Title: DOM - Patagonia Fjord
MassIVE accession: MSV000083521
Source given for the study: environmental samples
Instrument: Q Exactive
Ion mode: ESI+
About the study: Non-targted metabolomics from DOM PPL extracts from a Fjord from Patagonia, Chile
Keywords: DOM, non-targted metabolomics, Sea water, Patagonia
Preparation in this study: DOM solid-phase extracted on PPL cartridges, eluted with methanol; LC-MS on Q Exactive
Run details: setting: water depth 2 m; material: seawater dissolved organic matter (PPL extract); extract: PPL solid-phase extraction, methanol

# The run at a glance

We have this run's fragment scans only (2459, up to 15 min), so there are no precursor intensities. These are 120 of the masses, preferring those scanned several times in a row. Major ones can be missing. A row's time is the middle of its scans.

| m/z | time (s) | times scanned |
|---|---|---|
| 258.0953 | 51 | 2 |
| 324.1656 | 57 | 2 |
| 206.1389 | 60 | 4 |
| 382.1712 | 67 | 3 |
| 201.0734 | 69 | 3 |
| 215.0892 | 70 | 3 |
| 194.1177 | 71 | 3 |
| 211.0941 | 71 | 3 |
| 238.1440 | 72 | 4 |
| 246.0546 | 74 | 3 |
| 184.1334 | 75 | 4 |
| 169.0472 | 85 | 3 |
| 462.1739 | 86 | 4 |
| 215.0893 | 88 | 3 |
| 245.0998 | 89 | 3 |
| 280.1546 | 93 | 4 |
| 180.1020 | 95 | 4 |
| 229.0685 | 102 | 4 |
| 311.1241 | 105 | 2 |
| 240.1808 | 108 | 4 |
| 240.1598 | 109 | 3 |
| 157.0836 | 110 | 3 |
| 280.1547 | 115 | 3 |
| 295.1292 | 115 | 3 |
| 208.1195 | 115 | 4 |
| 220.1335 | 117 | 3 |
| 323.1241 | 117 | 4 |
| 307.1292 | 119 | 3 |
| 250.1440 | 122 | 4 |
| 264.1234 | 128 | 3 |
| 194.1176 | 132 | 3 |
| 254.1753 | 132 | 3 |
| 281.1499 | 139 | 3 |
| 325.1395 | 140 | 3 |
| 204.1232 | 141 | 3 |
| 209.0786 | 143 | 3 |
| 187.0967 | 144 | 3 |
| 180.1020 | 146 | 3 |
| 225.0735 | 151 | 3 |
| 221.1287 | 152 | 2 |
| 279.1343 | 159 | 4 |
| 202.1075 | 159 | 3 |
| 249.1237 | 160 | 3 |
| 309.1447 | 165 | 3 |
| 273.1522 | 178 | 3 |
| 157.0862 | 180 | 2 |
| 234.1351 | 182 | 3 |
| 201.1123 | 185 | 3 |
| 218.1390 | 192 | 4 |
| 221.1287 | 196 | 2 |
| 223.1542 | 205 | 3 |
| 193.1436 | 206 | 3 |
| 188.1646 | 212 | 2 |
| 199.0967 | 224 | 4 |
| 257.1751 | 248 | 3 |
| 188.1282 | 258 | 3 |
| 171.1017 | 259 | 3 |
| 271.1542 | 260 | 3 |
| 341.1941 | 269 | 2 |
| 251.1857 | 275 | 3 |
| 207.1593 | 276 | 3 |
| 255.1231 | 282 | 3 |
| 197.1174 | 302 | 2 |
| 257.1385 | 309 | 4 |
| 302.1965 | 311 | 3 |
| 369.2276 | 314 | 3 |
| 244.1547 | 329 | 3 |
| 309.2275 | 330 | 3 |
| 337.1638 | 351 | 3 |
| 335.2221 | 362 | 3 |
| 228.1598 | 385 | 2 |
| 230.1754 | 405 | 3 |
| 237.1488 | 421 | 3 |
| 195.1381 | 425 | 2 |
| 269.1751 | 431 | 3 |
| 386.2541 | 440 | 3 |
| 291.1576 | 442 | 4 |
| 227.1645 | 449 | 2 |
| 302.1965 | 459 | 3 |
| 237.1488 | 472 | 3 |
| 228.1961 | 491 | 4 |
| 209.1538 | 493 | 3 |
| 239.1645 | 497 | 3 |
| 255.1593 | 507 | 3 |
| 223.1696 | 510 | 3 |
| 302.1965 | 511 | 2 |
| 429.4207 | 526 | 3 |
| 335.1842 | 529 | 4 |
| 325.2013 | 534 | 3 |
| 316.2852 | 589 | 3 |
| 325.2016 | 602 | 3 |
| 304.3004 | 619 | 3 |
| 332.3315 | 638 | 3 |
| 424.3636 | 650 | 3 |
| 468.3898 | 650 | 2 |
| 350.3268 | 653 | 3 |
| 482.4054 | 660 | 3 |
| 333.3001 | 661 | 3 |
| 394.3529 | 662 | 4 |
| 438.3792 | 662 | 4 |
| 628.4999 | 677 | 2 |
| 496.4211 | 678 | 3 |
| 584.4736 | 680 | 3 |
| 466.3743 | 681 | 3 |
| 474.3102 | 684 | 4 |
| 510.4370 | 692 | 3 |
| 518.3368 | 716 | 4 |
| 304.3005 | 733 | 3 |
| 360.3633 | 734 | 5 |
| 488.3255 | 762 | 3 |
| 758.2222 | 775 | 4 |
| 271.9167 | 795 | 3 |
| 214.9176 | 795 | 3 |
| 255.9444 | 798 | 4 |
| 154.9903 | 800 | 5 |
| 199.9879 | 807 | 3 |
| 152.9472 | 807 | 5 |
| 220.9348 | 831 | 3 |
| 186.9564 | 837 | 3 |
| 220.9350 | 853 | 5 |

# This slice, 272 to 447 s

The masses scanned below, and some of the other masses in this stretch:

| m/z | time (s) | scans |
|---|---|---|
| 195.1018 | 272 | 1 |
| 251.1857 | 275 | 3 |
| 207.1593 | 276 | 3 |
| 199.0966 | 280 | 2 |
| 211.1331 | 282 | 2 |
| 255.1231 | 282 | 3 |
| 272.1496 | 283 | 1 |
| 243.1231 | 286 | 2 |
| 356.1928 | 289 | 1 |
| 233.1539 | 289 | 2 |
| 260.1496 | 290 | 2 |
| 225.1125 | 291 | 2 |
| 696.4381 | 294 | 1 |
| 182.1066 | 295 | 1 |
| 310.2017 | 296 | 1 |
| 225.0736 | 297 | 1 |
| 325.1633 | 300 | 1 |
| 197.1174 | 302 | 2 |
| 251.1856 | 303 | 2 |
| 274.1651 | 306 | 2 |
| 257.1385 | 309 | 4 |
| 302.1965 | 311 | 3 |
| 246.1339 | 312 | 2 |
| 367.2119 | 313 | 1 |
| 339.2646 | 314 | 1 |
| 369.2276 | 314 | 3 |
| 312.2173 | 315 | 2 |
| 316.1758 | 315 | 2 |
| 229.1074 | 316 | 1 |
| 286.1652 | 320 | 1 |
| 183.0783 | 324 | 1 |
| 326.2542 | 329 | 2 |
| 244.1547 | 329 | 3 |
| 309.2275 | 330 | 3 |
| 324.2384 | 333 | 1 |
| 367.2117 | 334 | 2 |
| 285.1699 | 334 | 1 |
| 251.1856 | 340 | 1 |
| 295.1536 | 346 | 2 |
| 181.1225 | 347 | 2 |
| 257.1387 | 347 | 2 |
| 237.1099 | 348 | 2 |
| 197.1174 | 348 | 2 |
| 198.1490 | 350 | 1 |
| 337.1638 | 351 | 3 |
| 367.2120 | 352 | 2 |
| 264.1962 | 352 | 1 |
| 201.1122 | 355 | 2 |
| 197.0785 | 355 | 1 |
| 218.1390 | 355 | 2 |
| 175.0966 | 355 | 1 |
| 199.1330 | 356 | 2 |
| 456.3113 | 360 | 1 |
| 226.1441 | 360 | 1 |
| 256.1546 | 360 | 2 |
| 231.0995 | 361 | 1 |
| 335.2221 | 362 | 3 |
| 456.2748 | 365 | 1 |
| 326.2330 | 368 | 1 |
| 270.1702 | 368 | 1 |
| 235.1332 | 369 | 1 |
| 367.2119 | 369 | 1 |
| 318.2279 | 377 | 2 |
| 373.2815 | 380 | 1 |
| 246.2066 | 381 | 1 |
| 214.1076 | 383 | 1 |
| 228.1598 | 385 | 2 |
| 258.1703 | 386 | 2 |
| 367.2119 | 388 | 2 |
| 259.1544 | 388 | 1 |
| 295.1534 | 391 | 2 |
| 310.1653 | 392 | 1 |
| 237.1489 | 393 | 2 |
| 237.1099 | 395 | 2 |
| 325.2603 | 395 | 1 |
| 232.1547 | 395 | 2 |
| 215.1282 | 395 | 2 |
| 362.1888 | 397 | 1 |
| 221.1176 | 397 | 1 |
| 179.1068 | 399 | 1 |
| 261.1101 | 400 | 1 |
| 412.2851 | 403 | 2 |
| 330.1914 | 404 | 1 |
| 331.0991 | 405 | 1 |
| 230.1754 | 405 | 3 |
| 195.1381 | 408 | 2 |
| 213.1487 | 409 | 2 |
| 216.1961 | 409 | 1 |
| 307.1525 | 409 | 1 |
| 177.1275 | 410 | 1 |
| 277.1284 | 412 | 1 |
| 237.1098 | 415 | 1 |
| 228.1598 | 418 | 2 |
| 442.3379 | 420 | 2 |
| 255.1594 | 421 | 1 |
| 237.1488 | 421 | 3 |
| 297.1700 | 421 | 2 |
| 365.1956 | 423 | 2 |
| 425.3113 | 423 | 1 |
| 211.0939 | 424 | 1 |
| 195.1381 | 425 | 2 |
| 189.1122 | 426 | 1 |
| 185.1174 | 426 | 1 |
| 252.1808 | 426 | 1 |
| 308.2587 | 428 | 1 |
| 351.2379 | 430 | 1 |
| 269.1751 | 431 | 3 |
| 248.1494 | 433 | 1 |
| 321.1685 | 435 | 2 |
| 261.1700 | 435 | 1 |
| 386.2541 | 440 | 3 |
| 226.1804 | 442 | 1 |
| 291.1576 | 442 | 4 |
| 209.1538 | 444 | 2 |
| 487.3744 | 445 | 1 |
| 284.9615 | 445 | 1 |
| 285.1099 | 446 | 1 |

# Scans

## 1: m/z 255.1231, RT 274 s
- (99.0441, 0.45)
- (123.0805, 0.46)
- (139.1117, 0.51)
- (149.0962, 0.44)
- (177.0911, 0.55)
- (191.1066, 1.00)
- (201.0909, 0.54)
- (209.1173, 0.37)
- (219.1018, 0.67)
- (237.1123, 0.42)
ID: Ion C13H19O5+, likely [M+H]+ of C13H18O5; structure open. Confidence 0.90.

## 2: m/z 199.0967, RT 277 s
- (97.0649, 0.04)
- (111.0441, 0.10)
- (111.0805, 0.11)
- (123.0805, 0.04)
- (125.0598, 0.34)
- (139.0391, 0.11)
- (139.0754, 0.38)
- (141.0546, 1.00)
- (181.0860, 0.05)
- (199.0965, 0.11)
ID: Fragment formulas: 141.0546 C7H9O3+, 139.0754 C8H11O2+, 125.0598 C7H9O2+. Ion formula C10H15O4+; adduct and structure open. Confidence 1.00.

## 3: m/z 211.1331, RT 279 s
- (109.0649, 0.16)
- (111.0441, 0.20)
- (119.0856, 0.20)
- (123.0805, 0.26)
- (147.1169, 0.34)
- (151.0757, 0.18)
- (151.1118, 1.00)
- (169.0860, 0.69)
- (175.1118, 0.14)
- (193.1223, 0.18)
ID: Assigned ions: 169.0860 C9H13O3+, 151.1118 C10H15O+, 147.1169 C11H15+. Ion formula C12H19O3+; adduct and structure open. Confidence 1.00.

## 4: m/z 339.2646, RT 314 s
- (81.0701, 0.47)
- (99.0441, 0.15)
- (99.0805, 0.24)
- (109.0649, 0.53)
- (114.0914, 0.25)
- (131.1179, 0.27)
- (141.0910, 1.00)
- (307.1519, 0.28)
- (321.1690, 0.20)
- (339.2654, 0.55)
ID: Peaks explained: 141.0910 C8H13O2+, 131.1179 C6H15N2O+, 109.0649 C7H9O+, 81.0701 C6H9+. Best ion formula, uncertain: C19H35N2O3+. Confidence 0.75.

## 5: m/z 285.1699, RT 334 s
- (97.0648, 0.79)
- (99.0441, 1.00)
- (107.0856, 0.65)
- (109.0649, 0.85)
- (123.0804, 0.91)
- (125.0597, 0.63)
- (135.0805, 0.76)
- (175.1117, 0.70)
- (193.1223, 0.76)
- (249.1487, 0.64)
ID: Mass differences fit 2 H2O to 249.1487. Fragment formulas: 193.1223 C12H17O2+, 175.1117 C12H15O+, 109.0649 C7H9O+, 107.0856 C8H11+, 99.0441 C5H7O2+, 97.0648 C6H9O+. Ion C15H25O5+, likely [M+H]+ of C15H24O5; structure open. Confidence 0.75.

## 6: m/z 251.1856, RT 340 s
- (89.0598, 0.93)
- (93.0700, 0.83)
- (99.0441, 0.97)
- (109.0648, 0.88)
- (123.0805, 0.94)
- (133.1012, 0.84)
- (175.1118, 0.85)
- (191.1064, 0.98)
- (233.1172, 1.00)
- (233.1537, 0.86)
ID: Ion C12H27O5+, likely [M+H]+ of C12H26O5; structure open. This scan alone may not settle the call. Confidence 0.77.
Possible structures for C12H26O5 [M+H]+ (probability): 31% Tetraethyleneglycol monobutyl ether, CCCCOCCOCCOCCOCCO | 69% none of these

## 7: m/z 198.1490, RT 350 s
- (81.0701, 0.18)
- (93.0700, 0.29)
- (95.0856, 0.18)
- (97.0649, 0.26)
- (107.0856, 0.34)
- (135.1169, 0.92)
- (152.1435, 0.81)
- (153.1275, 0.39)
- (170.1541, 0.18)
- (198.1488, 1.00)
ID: Assigned ions: 153.1275 C10H17O+, 152.1435 C10H18N+, 135.1169 C10H15+, 107.0856 C8H11+, 97.0649 C6H9O+, 93.0700 C7H9+. Ion formula C11H20NO2+; adduct and structure open. Confidence 1.00.

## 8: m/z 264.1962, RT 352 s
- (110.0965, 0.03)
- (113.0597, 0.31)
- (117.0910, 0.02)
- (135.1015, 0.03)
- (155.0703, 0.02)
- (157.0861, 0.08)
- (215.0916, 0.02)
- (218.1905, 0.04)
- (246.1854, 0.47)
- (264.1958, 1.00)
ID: Fragments: 246.1854 C16H24NO+, 113.0597 C6H9O2+. Ion C16H26NO2+, likely [M+H]+ of C16H25NO2; structure open. Confidence 0.73.

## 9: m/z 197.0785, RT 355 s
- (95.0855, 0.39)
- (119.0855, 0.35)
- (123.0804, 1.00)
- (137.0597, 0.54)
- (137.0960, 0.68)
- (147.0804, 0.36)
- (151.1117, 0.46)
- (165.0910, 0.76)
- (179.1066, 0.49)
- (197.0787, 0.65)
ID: [M+Na]+ of C8H14O4, probably Dimethyl adipate, COC(=O)CCCCC(=O)OC. This ion alone may not settle the call. Confidence 0.72.

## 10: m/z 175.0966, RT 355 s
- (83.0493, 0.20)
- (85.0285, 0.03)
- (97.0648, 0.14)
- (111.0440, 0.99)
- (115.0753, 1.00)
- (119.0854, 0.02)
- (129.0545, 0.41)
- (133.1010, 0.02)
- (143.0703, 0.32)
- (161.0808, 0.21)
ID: Comes out with scan 9, and together they fit one molecule, C8H14O4, as [M+Na]+ there and [M+H]+ here. Mass differences fit CH4O to 143.0703, C2H6O to 129.0545, C2H4O2 to 115.0753. Assigned ions: 129.0545 C6H9O3+, 115.0753 C6H11O2+, 111.0440 C6H7O2+. [M+H]+ of C8H14O4, probably Dimethyl adipate, COC(=O)CCCCC(=O)OC. Confidence 0.75.
Possible structures for C8H14O4 [M+H]+ (probability): 75% Dimethyl adipate, COC(=O)CCCCC(=O)OC | 25% none of these

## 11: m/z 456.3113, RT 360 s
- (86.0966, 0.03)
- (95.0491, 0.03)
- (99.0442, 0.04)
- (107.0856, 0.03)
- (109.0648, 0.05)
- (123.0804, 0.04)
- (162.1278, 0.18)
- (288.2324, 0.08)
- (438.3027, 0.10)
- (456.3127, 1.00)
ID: Peaks explained: 288.2324 C19H30NO+, 162.1278 C11H16N+. Ion formula C28H42NO4+; adduct and structure open. Confidence 0.90.

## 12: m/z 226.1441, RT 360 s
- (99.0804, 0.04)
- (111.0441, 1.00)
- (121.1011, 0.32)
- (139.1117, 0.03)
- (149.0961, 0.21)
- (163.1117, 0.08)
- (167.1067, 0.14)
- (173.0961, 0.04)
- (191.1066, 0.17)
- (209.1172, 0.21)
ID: Peaks explained: 209.1172 C12H17O3+, 191.1066 C12H15O2+, 167.1067 C10H15O2+, 163.1117 C11H15O+, 149.0961 C10H13O+, 111.0441 C6H7O2+. Ion formula C12H20NO3+; adduct and structure open. Confidence 1.00.

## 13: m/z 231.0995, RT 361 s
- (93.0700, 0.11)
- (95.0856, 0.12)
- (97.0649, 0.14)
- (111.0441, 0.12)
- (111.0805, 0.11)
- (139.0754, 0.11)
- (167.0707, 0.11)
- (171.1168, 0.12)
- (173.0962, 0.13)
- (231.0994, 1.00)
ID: Ion formula C12H16NaO3+; adduct and structure open. This ion alone may not settle the call. Confidence 0.98.

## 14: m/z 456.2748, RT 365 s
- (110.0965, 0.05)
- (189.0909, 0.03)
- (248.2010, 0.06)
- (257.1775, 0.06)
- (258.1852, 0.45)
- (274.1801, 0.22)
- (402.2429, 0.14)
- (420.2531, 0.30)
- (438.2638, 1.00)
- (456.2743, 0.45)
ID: Fragments: 438.2638 C27H36NO4+, 420.2531 C27H34NO3+, 274.1801 C17H24NO2+, 258.1852 C17H24NO+. Ion formula C27H38NO5+; adduct and structure open. Confidence 0.99.

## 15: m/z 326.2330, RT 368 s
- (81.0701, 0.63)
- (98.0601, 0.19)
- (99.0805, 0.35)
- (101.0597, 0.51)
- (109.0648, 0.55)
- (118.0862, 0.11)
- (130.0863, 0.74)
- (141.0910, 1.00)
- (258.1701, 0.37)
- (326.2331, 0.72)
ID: Fragments: 141.0910 C8H13O2+, 130.0863 C6H12NO2+, 81.0701 C6H9+. Ion formula C18H32NO4+; adduct and structure open. Confidence 0.99.

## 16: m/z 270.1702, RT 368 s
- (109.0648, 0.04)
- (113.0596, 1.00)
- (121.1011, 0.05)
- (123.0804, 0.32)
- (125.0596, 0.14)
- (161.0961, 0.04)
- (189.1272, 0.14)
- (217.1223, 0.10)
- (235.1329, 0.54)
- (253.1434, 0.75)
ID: Ion formula C14H24NO4+; adduct and structure open. Confidence 1.00.

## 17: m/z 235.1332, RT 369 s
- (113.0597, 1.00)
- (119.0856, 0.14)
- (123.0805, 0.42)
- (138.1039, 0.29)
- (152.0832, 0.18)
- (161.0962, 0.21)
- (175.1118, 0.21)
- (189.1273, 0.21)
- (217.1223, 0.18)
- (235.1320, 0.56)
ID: Assigned ions: 189.1273 C13H17O+, 175.1118 C12H15O+, 113.0597 C6H9O2+. Ion formula C14H19O3+; adduct and structure open. Confidence 1.00.

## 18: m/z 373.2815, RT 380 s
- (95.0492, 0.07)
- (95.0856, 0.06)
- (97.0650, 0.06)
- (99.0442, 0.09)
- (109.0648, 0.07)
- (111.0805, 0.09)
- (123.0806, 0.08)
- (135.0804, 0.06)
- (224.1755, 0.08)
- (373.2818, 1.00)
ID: Fragment formulas: 224.1755 C12H22N3O+, 111.0805 C7H11O+, 99.0442 C5H7O2+. Level 4: C18H36N4O4 | [M+H]+.

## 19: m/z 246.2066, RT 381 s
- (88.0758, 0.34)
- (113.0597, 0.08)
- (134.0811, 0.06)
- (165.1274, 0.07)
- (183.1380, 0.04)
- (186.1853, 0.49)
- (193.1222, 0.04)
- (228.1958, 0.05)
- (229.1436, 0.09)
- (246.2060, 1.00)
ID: Assigned ions: 228.1958 C13H26NO2+, 186.1853 C11H24NO+, 165.1274 C11H17O+, 134.0811 C5H12NO3+, 113.0597 C6H9O2+, 88.0758 C4H10NO+. Ion formula C13H28NO3+; adduct and structure open. Confidence 1.00.

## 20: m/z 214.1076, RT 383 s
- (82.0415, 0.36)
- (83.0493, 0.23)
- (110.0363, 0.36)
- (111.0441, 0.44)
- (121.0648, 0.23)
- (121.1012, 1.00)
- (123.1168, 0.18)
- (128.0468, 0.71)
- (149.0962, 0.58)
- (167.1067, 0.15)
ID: Assigned ions: 123.1168 C9H15+, 121.0648 C8H9O+, 111.0441 C6H7O2+, 83.0493 C5H7O+. Ion formula C10H16NO4+; adduct and structure open. Confidence 0.99.

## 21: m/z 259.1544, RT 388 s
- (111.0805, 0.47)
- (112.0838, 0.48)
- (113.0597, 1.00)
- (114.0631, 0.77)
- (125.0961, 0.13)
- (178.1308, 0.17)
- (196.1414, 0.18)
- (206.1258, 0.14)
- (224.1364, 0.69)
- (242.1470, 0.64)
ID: Assigned product ions: 125.0961 C8H13O+, 113.0597 C6H9O2+, 111.0805 C7H11O+. Ion C13H23O5+, likely [M+H]+ of C13H22O5; structure open. Some main peaks are unassigned, so the spectrum may be mixed.

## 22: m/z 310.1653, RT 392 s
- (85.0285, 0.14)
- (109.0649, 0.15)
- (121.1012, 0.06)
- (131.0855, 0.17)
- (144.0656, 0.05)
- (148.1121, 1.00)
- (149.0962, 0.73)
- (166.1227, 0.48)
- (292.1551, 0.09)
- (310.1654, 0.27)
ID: Peaks explained: 166.1227 C10H16NO+, 149.0962 C10H13O+, 148.1121 C10H14N+, 131.0855 C10H11+. Ion formula C16H24NO5+; adduct and structure open. Confidence 0.99.

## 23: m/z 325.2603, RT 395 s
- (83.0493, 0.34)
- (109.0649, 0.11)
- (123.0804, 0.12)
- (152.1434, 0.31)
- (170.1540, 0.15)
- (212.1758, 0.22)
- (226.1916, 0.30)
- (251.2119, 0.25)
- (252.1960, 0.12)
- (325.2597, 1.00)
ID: Peaks explained: 226.1916 C12H24N3O+, 152.1434 C10H18N+, 83.0493 C5H7O+. Best formula C17H32N4O2 as [M+H]+; not identified further.

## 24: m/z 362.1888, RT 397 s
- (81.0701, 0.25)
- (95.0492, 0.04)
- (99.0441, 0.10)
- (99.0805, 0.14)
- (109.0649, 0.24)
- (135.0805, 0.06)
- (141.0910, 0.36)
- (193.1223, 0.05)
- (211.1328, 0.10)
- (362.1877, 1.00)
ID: Fragments with one fitting formula: 141.0910 C8H13O2+, 109.0649 C7H9O+, 99.0805 C6H11O+, 99.0441 C5H7O2+, 81.0701 C6H9+.

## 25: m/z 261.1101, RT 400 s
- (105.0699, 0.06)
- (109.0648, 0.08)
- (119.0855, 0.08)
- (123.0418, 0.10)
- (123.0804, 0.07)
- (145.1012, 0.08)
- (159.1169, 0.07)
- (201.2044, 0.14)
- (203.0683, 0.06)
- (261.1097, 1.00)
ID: Ion formula C13H18NaO4+; adduct and structure open. This ion alone may not settle the call. Confidence 0.96.

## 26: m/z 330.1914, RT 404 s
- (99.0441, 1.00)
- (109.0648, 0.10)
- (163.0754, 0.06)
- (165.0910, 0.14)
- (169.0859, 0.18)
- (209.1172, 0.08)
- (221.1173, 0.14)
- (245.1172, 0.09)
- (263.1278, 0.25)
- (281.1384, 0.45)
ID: Assigned product ions: 281.1384 C15H21O5+, 263.1278 C15H19O4+, 221.1173 C13H17O3+, 169.0859 C9H13O3+, 165.0910 C10H13O2+, 99.0441 C5H7O2+. Ion C16H28NO6+, likely [M+NH4]+ of C16H24O6; structure open. Confidence 0.99.

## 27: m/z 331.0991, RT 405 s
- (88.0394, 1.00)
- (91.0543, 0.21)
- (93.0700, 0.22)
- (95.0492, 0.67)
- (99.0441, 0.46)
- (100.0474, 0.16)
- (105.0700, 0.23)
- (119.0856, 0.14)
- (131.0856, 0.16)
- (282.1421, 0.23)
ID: Fragments with one fitting formula: 105.0700 C8H9+, 99.0441 C5H7O2+, 95.0492 C6H7O+, 93.0700 C7H9+, 88.0394 C3H6NO2+.

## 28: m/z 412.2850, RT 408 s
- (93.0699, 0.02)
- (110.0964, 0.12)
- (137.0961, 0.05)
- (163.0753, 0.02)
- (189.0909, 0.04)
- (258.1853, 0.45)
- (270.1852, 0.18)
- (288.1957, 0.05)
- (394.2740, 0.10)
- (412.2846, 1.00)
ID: Fragments: 270.1852 C18H24NO+, 258.1853 C17H24NO+, 110.0964 C7H12N+. Ion formula C26H38NO3+; adduct and structure open. Confidence 1.00.

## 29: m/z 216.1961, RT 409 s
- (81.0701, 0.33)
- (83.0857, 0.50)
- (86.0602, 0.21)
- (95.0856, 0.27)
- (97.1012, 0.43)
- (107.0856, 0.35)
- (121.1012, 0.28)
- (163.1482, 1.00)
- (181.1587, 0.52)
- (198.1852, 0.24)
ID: Fragment formulas: 181.1587 C12H21O+, 163.1482 C12H19+, 83.0857 C6H11+. Ion formula C12H26NO2+; adduct and structure open. Confidence 1.00.

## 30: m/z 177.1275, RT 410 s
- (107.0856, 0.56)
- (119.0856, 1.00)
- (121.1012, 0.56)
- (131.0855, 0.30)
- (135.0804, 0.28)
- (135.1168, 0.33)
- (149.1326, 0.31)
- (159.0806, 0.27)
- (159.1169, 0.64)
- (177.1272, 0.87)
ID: Ion formula C12H17O+; adduct and structure open. Confidence 1.00.

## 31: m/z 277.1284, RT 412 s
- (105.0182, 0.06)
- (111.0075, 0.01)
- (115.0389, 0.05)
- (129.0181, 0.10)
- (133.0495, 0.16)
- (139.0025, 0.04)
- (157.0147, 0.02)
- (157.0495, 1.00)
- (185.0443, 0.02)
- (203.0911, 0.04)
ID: Assigned product ions: 157.0495 C7H9O4+, 133.0495 C5H9O4+, 129.0181 C5H5O4+, 105.0182 C3H5O4+. Level 2: Triethyl citrate | C12H20O7 | [M+H]+ | CCOC(=O)CC(O)(CC(=O)OCC)C(=O)OCC

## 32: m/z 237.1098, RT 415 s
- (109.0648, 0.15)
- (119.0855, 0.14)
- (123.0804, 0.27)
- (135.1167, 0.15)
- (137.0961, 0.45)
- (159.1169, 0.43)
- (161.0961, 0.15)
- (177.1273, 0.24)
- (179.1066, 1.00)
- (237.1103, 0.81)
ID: Assigned product ions: 179.1066 C11H15O2+, 137.0961 C9H13O+, 135.1167 C10H15+, 109.0648 C7H9O+. Best ion formula, uncertain: C11H18NaO4+. Confidence 0.59.

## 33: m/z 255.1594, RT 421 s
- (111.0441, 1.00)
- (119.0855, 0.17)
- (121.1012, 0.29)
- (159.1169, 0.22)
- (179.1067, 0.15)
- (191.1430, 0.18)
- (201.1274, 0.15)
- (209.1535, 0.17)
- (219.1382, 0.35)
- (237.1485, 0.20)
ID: Fragment formulas: 237.1485 C14H21O3+, 219.1382 C14H19O2+, 159.1169 C12H15+, 111.0441 C6H7O2+. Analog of 7-methylidene-10-oxo-4-propan-2-ylundec-5-enoic acid (C=C(C=CC(CCC(=O)O)C(C)C)CCC(C)=O); mass difference +1.9793, +O -CH2. Formula C14H22O4, [M+H]+. The link is tentative.

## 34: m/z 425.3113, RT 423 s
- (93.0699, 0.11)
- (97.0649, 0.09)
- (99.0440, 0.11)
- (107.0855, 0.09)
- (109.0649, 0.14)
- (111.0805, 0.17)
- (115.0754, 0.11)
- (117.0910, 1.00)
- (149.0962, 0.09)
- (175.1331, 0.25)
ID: Fragment formulas: 175.1331 C9H19O3+, 117.0910 C6H13O2+, 111.0805 C7H11O+, 109.0649 C7H9O+. [M+H]+ of C21H44O8; probably PPG (7), CC(O)COC(C)COC(C)COC(C)COC(C)COC(C)COC(C)CO or a near isomer. Confidence 0.80.
Possible structures for C21H44O8 [M+H]+ (probability): 41% PPG (7), CC(O)COC(C)COC(C)COC(C)COC(C)COC(C)COC(C)CO | 4% CC(O)C(C)OCC(COC(C)C(C)O)(COC(C)C(C)O)C(O)C(C)C(C)O | 3% OCCCOCCCOCCCOCCCOCCCOCCCOCCCO | 52% none of these

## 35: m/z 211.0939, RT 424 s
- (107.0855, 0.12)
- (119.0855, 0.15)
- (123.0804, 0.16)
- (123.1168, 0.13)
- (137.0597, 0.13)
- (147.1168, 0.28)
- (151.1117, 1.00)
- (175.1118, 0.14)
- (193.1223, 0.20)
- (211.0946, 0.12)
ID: Best ion formula, uncertain: C9H16NaO4+. This scan alone may not settle the call. Some main peaks are unassigned, so the spectrum may be mixed.

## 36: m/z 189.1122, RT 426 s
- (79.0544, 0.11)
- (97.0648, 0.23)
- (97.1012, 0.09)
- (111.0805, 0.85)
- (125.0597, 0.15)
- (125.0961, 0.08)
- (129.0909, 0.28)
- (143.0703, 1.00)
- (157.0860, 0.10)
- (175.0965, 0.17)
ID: Assigned ions: 143.0703 C7H11O3+, 129.0909 C7H13O2+, 111.0805 C7H11O+, 97.0648 C6H9O+. Ion C9H17O4+, likely [M+H]+ of C9H16O4; structure open. Confidence 0.98.

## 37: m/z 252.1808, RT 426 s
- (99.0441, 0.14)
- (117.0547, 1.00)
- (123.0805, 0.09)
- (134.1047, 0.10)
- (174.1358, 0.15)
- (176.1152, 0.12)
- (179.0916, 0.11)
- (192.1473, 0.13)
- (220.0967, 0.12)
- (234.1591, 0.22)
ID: Assigned ions: 179.0916 C7H15O5+, 117.0547 C5H9O3+, 99.0441 C5H7O2+. Best ion formula, uncertain: C11H26NO5+. Confidence 0.54.

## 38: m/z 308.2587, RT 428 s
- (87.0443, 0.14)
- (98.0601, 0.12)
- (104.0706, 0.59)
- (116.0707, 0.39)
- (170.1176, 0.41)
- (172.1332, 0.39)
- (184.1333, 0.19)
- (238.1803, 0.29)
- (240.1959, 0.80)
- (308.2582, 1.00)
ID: Ion formula C19H34NO2+; adduct and structure open. Confidence 1.00.

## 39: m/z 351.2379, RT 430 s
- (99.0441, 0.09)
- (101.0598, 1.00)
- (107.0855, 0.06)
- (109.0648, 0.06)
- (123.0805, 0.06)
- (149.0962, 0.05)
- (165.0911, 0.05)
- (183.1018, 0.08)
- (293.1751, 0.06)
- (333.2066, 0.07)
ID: Tentative formulas, best first: C17H35O7+, score 0.60. If right, neutral C17H34O7, [M+H]+. Under C17H35O7+: peaks explained: 101.0598 C5H9O2+, 99.0441 C5H7O2+.

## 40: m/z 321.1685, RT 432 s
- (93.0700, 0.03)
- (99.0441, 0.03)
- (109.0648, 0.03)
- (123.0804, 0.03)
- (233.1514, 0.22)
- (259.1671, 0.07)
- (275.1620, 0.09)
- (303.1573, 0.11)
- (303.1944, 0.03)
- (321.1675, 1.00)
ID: Assigned ions: 303.1573 C16H24NaO4+, 233.1514 C13H22NaO2+. Ion C16H26NaO5+, likely [M+Na]+ of C16H26O5; structure open. Confidence 0.94.
Possible structures for C16H26O5 [M+Na]+ (probability): 13% CC1CCC2(C)C(C)C(O)OC3OC4(C)CCC1C32OO4 | 7% CC1CCC2C(C)C(O)OC3OC4(C)CCC1C32COO4 | 3% CC1CCC2C(C)C(O)OC3OC4(C)CCCC1C32OO4 | 77% none of these

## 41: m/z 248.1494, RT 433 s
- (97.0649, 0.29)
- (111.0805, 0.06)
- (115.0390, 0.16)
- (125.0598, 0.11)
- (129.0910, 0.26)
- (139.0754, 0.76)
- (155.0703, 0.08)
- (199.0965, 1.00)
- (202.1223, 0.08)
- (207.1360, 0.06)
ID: Fragment formulas: 199.0965 C10H15O4+, 139.0754 C8H11O2+, 129.0910 C7H13O2+, 125.0598 C7H9O2+, 115.0390 C5H7O3+, 97.0649 C6H9O+. Ion C11H22NO5+, likely [M+NH4]+ of C11H18O5; structure open. Confidence 0.97.

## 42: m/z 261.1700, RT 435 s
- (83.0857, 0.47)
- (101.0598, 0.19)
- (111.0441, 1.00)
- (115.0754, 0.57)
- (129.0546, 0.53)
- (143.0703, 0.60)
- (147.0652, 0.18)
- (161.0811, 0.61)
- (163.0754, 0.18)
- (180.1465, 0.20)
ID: Assigned ions: 161.0811 C7H13O4+, 111.0441 C6H7O2+. Ion C13H25O5+, likely [M+H]+ of C13H24O5; structure open. Confidence 0.97.
Possible structures for C13H24O5 [M+H]+ (probability): 10% 6-O-(6-hydroxyhexyl) 1-O-methyl hexanedioate, COC(=O)CCCCC(=O)OCCCCCCO | 90% none of these

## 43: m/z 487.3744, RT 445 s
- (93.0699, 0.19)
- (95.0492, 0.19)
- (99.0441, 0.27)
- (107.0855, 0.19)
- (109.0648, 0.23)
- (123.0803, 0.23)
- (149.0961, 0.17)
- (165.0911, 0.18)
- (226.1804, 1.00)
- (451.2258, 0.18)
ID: Best ion formula, uncertain: C26H51N2O6+. This ion alone may not settle the call. Confidence 0.83.

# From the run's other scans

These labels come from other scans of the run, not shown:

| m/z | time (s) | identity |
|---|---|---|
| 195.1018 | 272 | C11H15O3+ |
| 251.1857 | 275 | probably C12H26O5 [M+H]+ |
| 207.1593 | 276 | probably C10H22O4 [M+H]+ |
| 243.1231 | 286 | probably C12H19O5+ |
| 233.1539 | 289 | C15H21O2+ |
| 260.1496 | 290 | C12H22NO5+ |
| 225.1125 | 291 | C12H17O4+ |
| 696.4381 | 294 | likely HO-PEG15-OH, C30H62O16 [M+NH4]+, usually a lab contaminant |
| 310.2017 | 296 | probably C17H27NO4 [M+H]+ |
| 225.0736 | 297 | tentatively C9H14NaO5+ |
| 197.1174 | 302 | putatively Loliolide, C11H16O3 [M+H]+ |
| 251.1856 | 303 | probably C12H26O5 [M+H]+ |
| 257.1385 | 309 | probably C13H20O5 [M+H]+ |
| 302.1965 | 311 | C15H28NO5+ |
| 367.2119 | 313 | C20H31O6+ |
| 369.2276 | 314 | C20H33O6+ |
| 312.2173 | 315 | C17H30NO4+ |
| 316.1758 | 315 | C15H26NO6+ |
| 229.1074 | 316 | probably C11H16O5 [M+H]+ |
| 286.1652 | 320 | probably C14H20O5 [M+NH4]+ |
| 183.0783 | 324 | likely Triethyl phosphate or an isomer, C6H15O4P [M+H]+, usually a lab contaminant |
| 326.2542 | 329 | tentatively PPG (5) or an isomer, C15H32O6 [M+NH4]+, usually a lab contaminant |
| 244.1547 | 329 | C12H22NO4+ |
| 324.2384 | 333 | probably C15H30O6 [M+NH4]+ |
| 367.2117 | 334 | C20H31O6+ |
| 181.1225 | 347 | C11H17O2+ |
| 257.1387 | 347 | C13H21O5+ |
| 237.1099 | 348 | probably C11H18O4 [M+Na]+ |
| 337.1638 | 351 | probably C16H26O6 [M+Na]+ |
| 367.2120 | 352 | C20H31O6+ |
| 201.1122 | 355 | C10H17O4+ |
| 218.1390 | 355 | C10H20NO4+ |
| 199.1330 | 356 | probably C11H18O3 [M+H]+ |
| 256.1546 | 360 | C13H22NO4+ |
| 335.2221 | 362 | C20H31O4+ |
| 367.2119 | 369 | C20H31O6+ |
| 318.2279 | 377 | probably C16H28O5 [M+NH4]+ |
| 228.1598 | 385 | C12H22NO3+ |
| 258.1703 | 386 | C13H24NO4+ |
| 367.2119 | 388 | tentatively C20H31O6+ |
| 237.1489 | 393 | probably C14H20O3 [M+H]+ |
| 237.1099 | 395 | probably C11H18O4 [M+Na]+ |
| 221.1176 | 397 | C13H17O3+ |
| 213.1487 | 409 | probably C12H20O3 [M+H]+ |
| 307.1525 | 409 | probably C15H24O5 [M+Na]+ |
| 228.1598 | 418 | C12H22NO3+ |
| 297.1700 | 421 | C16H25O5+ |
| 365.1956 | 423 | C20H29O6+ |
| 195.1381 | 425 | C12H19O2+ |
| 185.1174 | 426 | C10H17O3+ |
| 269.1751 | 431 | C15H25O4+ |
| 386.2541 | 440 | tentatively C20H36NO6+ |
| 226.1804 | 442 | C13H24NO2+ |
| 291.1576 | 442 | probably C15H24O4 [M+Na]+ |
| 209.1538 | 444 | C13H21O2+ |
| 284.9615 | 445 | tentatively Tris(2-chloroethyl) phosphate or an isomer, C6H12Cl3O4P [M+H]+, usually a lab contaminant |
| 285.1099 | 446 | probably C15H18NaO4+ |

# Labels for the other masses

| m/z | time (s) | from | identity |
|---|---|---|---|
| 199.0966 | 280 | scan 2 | C10H15O4+ |
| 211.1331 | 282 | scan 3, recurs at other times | C12H19O3+ (perhaps background, or a peak's tail) |
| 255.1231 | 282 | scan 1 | probably C13H18O5 [M+H]+ |
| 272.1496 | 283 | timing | probably [M+NH4]+ of the molecule that gives 255.1231 (C13H18O5) |
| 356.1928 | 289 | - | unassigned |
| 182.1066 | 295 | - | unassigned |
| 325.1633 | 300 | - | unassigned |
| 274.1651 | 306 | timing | probably [M+NH4]+ of the molecule that gives 257.1385 (C13H20O5) |
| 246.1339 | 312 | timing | probably [M+NH4]+ of the molecule that gives 229.1074 (C11H16O5) |
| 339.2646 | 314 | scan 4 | tentatively C19H35N2O3+ |
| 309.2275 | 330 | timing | probably [M+H]+ of the molecule that gives 326.2542 (tentatively PPG (5) or an isomer), usually a lab contaminant |
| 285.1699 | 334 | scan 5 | probably C15H24O5 [M+H]+ |
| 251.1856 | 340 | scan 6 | probably C12H26O5 [M+H]+ |
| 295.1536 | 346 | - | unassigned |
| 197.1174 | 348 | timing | probably [M+H-H2O]+ of the molecule that gives 237.1099 (C11H18O4) |
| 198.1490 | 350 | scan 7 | C11H20NO2+ |
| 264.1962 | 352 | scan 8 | probably C16H25NO2 [M+H]+ |
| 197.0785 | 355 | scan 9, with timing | probably [M+Na]+ of the molecule that gives 175.0966 (likely Dimethyl adipate), usually a lab contaminant |
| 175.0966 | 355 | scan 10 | likely Dimethyl adipate, C8H14O4 [M+H]+, usually a lab contaminant |
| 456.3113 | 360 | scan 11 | C28H42NO4+ |
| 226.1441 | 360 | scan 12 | C12H20NO3+ |
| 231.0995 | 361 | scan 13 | probably C12H16NaO3+ |
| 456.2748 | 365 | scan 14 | C27H38NO5+ |
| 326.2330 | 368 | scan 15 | C18H32NO4+ |
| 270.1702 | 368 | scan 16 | C14H24NO4+ |
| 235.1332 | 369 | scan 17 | C14H19O3+ |
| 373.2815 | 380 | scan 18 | probably C18H36N4O4 [M+H]+ |
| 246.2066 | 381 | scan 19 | C13H28NO3+ |
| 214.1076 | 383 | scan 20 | C10H16NO4+ |
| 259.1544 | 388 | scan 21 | probably C13H22O5 [M+H]+ (the spectrum may be mixed) |
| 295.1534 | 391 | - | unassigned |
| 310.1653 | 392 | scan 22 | C16H24NO5+ |
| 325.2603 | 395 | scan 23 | probably C17H32N4O2 [M+H]+ |
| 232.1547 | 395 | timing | probably [M+NH4]+ of the molecule that gives 237.1099 (C11H18O4) |
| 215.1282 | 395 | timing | probably [M+H]+ of the molecule that gives 237.1099 (C11H18O4) |
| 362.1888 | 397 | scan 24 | unassigned |
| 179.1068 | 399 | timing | probably [M+H-2H2O]+ of the molecule that gives 237.1099 (C11H18O4) |
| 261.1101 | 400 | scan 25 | probably C13H18NaO4+ |
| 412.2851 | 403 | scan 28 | C26H38NO3+ |
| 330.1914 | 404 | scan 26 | probably C16H24O6 [M+NH4]+ |
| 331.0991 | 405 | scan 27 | unassigned |
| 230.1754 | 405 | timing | probably [M+NH4]+ of the molecule that gives 213.1487 (C12H20O3) |
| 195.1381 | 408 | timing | probably [M+H-H2O]+ of the molecule that gives 213.1487 (C12H20O3) |
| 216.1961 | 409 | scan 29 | C12H26NO2+ |
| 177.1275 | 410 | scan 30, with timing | probably [M+H-2H2O]+ of the molecule that gives 213.1487 (C12H20O3) |
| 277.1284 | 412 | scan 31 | putatively Triethyl citrate, C12H20O7 [M+H]+, usually a lab contaminant |
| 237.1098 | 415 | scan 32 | tentatively C11H18NaO4+ |
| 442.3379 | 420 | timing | probably [M+NH4]+ of the molecule that gives 425.3113 (likely PPG (7) or an isomer), usually a lab contaminant |
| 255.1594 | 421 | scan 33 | probably C14H22O4 [M+H]+ |
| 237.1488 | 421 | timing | probably [M+H-H2O]+ of the molecule that gives 255.1594 (C14H22O4) |
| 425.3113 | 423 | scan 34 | likely PPG (7) or an isomer, C21H44O8 [M+H]+, usually a lab contaminant |
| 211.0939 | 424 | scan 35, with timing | probably [M+Na]+ of the molecule that gives 189.1122 (C9H16O4) |
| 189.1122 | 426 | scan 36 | probably C9H16O4 [M+H]+ |
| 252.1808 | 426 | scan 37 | tentatively C11H26NO5+ |
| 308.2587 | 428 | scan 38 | C19H34NO2+ |
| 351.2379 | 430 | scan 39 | unassigned |
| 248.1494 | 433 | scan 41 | probably C11H18O5 [M+NH4]+ |
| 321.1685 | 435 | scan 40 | probably C16H26O5 [M+Na]+ |
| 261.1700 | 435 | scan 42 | probably C13H24O5 [M+H]+ |
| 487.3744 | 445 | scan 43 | tentatively C26H51N2O6+ |

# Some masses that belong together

- At 282 s, 2 masses probably come from one molecule, C13H18O5: 255.1231 [M+H]+ and 272.1496 [M+NH4]+.
- At 309 s, 2 masses probably come from one molecule, C13H20O5: 257.1385 [M+H]+ and 274.1651 [M+NH4]+.
- At 316 s, 2 masses probably come from one molecule, C11H16O5: 229.1074 [M+H]+ and 246.1339 [M+NH4]+.
- At 329 s, 2 masses probably come from one molecule, tentatively PPG (5) or an isomer (C15H32O6), usually a lab contaminant: 326.2542 [M+NH4]+ and 309.2275 [M+H]+.
- At 348 s, 2 masses probably come from one molecule, C11H18O4: 237.1099 [M+Na]+ and 197.1174 [M+H-H2O]+.
- At 355 s, 2 masses probably come from one molecule, likely Dimethyl adipate (C8H14O4), usually a lab contaminant: 175.0966 [M+H]+ and 197.0785 [M+Na]+.
- At 395 s, 4 masses probably come from one molecule, C11H18O4: 237.1099 [M+Na]+, 215.1282 [M+H]+, 232.1547 [M+NH4]+ and 179.1068 [M+H-2H2O]+.
- At 409 s, 4 masses probably come from one molecule, C12H20O3: 213.1487 [M+H]+, 230.1754 [M+NH4]+, 195.1381 [M+H-H2O]+ and 177.1275 [M+H-2H2O]+.
- At 421 s, 2 masses probably come from one molecule, C14H22O4: 255.1594 [M+H]+ and 237.1488 [M+H-H2O]+.
- At 423 s, 2 masses probably come from one molecule, likely PPG (7) or an isomer (C21H44O8), usually a lab contaminant: 425.3113 [M+H]+ and 442.3379 [M+NH4]+.
- At 426 s, 2 masses probably come from one molecule, C9H16O4: 189.1122 [M+H]+ and 211.0939 [M+Na]+.